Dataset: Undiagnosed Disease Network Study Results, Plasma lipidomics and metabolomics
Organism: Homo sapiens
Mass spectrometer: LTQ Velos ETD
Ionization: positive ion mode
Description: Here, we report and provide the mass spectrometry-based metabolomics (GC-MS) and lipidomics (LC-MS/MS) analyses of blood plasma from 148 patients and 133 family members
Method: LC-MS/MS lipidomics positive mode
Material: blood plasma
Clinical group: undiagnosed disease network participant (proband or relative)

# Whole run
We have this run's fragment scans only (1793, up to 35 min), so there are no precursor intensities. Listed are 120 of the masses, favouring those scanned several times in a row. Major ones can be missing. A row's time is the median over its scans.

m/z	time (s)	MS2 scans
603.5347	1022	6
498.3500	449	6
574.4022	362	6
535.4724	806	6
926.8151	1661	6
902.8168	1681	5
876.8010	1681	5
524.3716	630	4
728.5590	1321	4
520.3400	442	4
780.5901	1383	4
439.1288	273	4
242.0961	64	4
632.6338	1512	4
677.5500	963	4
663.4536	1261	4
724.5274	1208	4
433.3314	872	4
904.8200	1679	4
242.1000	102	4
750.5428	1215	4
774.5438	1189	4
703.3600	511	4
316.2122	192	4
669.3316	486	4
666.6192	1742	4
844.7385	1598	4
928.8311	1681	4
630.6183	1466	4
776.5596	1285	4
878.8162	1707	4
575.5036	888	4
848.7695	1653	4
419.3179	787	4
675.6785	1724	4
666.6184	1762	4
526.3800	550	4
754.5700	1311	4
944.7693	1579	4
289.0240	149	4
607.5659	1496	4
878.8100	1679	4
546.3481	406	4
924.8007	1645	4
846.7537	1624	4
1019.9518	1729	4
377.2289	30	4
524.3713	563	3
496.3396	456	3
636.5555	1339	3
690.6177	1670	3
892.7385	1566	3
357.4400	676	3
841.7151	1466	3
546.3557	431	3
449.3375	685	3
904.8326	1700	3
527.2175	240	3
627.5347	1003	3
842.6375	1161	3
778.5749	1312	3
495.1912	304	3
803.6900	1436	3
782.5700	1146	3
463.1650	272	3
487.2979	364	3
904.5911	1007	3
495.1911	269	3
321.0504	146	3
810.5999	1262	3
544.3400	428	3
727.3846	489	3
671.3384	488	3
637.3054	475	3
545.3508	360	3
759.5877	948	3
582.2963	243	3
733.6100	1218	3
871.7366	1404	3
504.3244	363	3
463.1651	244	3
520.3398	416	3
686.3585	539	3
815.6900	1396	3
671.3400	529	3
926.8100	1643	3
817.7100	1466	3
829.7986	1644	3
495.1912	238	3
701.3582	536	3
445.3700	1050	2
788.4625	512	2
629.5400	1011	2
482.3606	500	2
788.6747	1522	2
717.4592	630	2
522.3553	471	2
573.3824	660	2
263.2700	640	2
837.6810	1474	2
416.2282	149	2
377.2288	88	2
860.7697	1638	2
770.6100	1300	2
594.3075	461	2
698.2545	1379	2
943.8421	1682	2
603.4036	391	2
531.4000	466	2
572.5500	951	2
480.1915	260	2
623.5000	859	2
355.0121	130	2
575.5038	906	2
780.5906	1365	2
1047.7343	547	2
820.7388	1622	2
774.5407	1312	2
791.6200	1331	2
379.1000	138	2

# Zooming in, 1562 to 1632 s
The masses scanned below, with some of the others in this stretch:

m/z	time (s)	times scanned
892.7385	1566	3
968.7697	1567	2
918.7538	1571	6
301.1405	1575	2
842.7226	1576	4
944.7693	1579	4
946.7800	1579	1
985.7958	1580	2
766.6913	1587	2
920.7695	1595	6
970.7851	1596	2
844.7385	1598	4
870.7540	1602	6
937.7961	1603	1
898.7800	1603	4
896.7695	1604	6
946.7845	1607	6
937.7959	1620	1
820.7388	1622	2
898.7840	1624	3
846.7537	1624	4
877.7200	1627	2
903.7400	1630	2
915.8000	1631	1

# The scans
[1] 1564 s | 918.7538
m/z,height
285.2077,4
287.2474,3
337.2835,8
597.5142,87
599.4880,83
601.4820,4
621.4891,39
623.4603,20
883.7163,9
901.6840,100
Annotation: Ion formula probably C59H100NO6+.

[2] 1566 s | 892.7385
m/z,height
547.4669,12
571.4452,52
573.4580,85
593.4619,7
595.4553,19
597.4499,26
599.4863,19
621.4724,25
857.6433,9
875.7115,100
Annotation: C57H98NO6+; most likely C57H94O6 as [M+NH4]+. No structure assigned.

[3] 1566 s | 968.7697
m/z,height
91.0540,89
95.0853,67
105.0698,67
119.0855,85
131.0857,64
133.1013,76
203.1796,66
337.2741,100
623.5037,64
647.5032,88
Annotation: [M+NH4]+ of TG 60:12, C63H98O6 (rule-based lipid annotation). Sum composition; the individual chains are not resolved.
Fragment ions: 91.0540 C7H7+ | 95.0853 C7H11+ | 105.0698 C8H9+ | 119.0855 C9H11+ | 131.0857 C10H11+ | 133.1013 C10H13+ | 203.1796 C15H23+ | 337.2741 C21H37O3+ | 623.5037 C41H67O4+ | 647.5032 C43H67O4+

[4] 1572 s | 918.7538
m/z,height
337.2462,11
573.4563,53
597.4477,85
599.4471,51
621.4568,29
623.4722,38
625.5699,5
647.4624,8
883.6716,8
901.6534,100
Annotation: Ion formula probably C59H100NO6+.

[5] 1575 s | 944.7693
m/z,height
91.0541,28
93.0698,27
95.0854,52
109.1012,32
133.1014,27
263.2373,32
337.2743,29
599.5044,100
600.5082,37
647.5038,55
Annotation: Level 3: TG 58:10 | C61H98O6 | [M+NH4]+.
Fragment ions: 91.0541 C7H7+ | 93.0698 C7H9+ | 95.0854 C7H11+ | 109.1012 C8H13+ | 133.1014 C10H13+ | 263.2373 C18H31O+ | 337.2743 C21H37O3+ | 599.5044 C39H67O4+ | 647.5038 C43H67O4+

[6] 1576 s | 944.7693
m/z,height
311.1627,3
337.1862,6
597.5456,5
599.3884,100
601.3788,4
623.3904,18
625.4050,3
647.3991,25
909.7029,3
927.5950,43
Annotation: Composition C61H102NO6+; not identified further. This scan alone may not settle the call. Some main peaks are unassigned, so the spectrum may be mixed.

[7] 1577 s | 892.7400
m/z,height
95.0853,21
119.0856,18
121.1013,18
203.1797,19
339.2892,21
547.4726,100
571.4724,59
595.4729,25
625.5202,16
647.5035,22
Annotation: Level 3: TG 54:8 | C57H94O6 | [M+NH4]+.
Fragment ions: 95.0853 C7H11+ | 119.0856 C9H11+ | 121.1013 C9H13+ | 203.1797 C15H23+ | 339.2892 C21H39O3+ | 547.4726 C35H63O4+ | 571.4724 C37H63O4+ | 595.4729 C39H63O4+ | 625.5202 C41H69O4+ | 647.5035 C43H67O4+

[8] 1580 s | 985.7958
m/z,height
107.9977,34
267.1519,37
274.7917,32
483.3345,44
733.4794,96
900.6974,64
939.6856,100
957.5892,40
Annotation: Ion formula probably C63H105N2O6+. Another ion of the same compound would help confirm this.

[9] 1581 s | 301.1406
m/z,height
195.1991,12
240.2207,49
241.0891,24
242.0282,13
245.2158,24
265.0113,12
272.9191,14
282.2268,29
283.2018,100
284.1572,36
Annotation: Ion formula probably C16H22NaO4+. This scan alone may not settle the call. Some main peaks are unassigned, so the spectrum may be mixed.

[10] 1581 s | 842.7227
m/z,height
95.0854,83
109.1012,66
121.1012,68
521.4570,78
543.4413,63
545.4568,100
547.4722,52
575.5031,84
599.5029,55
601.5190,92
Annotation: Lipid: TG 50:5 (C53H92O6, [M+NH4]+). Only the total of carbons and double bonds is known.
Fragment ions: 95.0854 C7H11+ | 109.1012 C8H13+ | 121.1012 C9H13+ | 521.4570 C33H61O4+ | 543.4413 C35H59O4+ | 545.4568 C35H61O4+ | 547.4722 C35H63O4+ | 575.5031 C37H67O4+ | 599.5029 C39H67O4+ | 601.5190 C39H69O4+

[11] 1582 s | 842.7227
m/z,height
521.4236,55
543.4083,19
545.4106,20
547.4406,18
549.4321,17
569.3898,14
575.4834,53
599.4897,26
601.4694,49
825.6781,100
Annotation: Ion formula probably C53H96NO6+.

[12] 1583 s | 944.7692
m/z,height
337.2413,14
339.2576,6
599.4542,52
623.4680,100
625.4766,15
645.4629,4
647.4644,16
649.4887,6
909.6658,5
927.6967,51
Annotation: Ion formula probably C61H102NO6+. This scan alone may not settle the call.
Fragment ions: 337.2413 C23H31NO+• | 599.4542 C37H61NO5+• | 623.4680 C40H63O5+

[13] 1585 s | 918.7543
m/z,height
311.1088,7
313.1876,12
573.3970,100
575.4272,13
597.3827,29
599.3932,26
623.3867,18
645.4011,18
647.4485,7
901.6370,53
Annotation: Ion formula probably C59H100NO6+. Some main peaks are unassigned, so the spectrum may be mixed.

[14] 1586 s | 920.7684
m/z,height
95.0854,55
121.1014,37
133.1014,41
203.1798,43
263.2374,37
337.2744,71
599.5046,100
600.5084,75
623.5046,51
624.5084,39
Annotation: Lipid: TG 56:8 (C59H98O6, [M+NH4]+).
Fragment ions: 95.0854 C7H11+ | 121.1014 C9H13+ | 133.1014 C10H13+ | 203.1798 C15H23+ | 263.2374 C18H31O+ | 337.2744 C21H37O3+ | 599.5046 C39H67O4+ | 623.5046 C41H67O4+

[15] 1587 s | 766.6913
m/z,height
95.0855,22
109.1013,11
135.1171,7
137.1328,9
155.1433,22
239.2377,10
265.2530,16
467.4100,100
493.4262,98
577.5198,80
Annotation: Level 3: TG 44:1 | C47H88O6 | [M+NH4]+. Only the total of carbons and double bonds is known.
Fragment ions: 95.0855 C7H11+ | 109.1013 C8H13+ | 135.1171 C10H15+ | 137.1328 C10H17+ | 155.1433 C10H19O+ | 239.2377 C16H31O+ | 265.2530 C18H33O+ | 467.4100 C29H55O4+ | 493.4262 C31H57O4+ | 577.5198 C37H69O4+ (loss of C10H23NO2)

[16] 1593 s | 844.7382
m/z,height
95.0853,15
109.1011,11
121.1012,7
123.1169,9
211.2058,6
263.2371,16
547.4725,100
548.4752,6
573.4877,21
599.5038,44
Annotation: Lipid: TG 50:4 (C53H94O6, [M+NH4]+). Sum composition; the individual chains are not resolved.
Fragment ions: 95.0853 C7H11+ | 109.1011 C8H13+ | 121.1012 C9H13+ | 123.1169 C9H15+ | 211.2058 C14H27O+ | 263.2371 C18H31O+ | 547.4725 C35H63O4+ | 573.4877 C37H65O4+ | 599.5038 C39H67O4+

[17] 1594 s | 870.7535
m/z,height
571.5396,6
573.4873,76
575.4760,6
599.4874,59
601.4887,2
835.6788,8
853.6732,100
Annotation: Composition C55H100NO6+; not identified further.

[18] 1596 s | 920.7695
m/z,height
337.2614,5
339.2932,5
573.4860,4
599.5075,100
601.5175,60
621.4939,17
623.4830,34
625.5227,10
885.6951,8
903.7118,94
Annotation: Composition C59H102NO6+; not identified further.
Fragment ions: 573.4860 C37H65O4+ | 599.5075 C42H65NO+• | 601.5175 C39H69O4+

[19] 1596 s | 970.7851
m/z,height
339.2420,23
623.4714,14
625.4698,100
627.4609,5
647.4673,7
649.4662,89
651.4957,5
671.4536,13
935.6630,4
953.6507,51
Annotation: Ion formula probably C63H104NO6+.

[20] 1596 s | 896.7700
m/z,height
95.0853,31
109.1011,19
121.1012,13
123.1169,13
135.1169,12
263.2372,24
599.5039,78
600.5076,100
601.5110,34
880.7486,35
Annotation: Level 3: TG 54:6 | C57H98O6 | [M+NH4]+.
Fragment ions: 95.0853 C7H11+ | 109.1011 C8H13+ | 121.1012 C9H13+ | 123.1169 C9H15+ | 135.1169 C10H15+ | 263.2372 C18H31O+ | 599.5039 C39H67O4+ | 880.7486 C57H100O6+•

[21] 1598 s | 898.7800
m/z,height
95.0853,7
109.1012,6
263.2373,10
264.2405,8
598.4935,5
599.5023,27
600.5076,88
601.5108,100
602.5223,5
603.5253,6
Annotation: Ion formula probably C57H102NO6+. The selected precursor is its M+2 isotope peak.

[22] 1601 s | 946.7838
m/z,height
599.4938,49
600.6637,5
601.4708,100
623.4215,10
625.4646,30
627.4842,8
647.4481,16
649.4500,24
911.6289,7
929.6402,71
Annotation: Ion formula probably C61H104NO6+.

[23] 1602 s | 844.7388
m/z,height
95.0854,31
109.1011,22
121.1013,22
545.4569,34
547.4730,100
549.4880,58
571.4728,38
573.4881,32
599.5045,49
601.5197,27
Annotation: Lipid: TG 50:4 (C53H94O6, [M+NH4]+). Only the total of carbons and double bonds is known.
Fragment ions: 95.0854 C7H11+ | 109.1011 C8H13+ | 121.1013 C9H13+ | 545.4569 C35H61O4+ | 547.4730 C35H63O4+ | 549.4880 C35H65O4+ | 571.4728 C37H63O4+ | 573.4881 C37H65O4+ | 599.5045 C39H67O4+ | 601.5197 C39H69O4+

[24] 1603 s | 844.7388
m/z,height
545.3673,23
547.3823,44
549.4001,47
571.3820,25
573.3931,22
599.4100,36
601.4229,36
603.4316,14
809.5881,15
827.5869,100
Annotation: Ion formula probably C53H98NO6+. Some main peaks are unassigned, so the spectrum may be mixed.

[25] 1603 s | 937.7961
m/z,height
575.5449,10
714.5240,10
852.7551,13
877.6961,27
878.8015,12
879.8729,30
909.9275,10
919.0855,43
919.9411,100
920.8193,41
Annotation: Ion formula probably C59H105N2O6+. Another ion of the same compound would help confirm this.

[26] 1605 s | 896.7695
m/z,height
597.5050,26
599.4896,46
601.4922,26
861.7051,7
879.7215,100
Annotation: Composition C57H102NO6+; not identified further. Some main peaks are unassigned, so the spectrum may be mixed.

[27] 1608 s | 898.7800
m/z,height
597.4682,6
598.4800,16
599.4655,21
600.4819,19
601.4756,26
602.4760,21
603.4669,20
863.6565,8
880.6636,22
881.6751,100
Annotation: Ion formula probably C57H102NO6+. The selected precursor is its M+2 isotope peak.

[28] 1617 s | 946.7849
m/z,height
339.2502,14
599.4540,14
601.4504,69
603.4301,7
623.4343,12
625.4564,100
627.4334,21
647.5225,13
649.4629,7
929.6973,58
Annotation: Ion formula probably C61H104NO6+. Some main peaks are unassigned, so the spectrum may be mixed.

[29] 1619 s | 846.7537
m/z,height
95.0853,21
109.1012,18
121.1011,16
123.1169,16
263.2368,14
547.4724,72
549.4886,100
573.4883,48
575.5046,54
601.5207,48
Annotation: Level 3: TG 50:3 | C53H96O6 | [M+NH4]+. Sum composition; the individual chains are not resolved.
Fragment ions: 95.0853 C7H11+ | 109.1012 C8H13+ | 121.1011 C9H13+ | 123.1169 C9H15+ | 263.2368 C18H31O+ | 547.4724 C35H63O4+ | 549.4886 C35H65O4+ | 573.4883 C37H65O4+ | 575.5046 C37H67O4+ | 601.5207 C39H69O4+

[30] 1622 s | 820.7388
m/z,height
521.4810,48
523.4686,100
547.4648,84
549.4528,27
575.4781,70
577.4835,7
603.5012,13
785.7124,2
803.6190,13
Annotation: Ion formula probably C51H98NO6+. This scan alone may not settle the call.

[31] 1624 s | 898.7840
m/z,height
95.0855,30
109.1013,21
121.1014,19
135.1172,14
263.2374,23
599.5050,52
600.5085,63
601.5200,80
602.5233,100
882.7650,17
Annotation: [M+NH4]+ of TG 54:5, C57H100O6 (rule-based lipid annotation). Only the total of carbons and double bonds is known.
Fragment ions: 95.0855 C7H11+ | 109.1013 C8H13+ | 121.1014 C9H13+ | 135.1172 C10H15+ | 263.2374 C18H31O+ | 599.5050 C39H67O4+ | 601.5200 C39H69O4+ | 882.7650 C57H102O6+•

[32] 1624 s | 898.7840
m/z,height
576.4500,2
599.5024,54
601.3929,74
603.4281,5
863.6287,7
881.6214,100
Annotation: Ion formula probably C57H104NO6+. Some main peaks are unassigned, so the spectrum may be mixed.

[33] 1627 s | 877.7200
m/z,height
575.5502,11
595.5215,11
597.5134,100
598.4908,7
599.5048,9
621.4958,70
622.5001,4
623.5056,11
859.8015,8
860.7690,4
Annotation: Ion formula probably C55H96NaO6+. The selected precursor is its M+2 isotope peak.

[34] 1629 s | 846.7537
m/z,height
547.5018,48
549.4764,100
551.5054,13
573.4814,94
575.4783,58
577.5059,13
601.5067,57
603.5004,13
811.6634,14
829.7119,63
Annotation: Composition C53H100NO6+; not identified further.

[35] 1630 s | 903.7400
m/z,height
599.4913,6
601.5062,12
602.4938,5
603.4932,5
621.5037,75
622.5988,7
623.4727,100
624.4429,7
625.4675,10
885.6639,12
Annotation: Composition C57H100NaO6+; not identified further. This scan alone may not settle the call.

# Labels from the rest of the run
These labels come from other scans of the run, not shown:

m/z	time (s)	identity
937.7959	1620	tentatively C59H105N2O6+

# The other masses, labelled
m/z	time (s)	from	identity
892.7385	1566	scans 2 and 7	TG 54:8, C57H94O6 [M+NH4]+
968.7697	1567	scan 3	TG 60:12, C63H98O6 [M+NH4]+
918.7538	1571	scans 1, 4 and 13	tentatively C59H100NO6+
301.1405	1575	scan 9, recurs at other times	tentatively C16H22NaO4+ (the spectrum may be mixed) (perhaps background, or a peak's tail)
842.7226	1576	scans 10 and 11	TG 50:5, C53H92O6 [M+NH4]+
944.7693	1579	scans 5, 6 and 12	TG 58:10, C61H98O6 [M+NH4]+
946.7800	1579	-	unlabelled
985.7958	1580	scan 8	tentatively C63H105N2O6+
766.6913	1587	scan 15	TG 44:1, C47H88O6 [M+NH4]+
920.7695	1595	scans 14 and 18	TG 56:8, C59H98O6 [M+NH4]+
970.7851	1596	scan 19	tentatively C63H104NO6+
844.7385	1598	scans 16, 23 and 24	TG 50:4, C53H94O6 [M+NH4]+
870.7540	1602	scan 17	probably C55H100NO6+
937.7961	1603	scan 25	tentatively C59H105N2O6+
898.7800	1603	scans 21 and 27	perhaps an isotope peak of C57H102NO6+
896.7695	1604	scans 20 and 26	TG 54:6, C57H98O6 [M+NH4]+
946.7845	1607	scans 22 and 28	tentatively C61H104NO6+
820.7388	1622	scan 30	tentatively C51H98NO6+
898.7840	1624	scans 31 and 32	TG 54:5, C57H100O6 [M+NH4]+
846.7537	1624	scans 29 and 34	TG 50:3, C53H96O6 [M+NH4]+
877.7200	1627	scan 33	perhaps an isotope peak of C55H96NaO6+
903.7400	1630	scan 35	probably C57H100NaO6+
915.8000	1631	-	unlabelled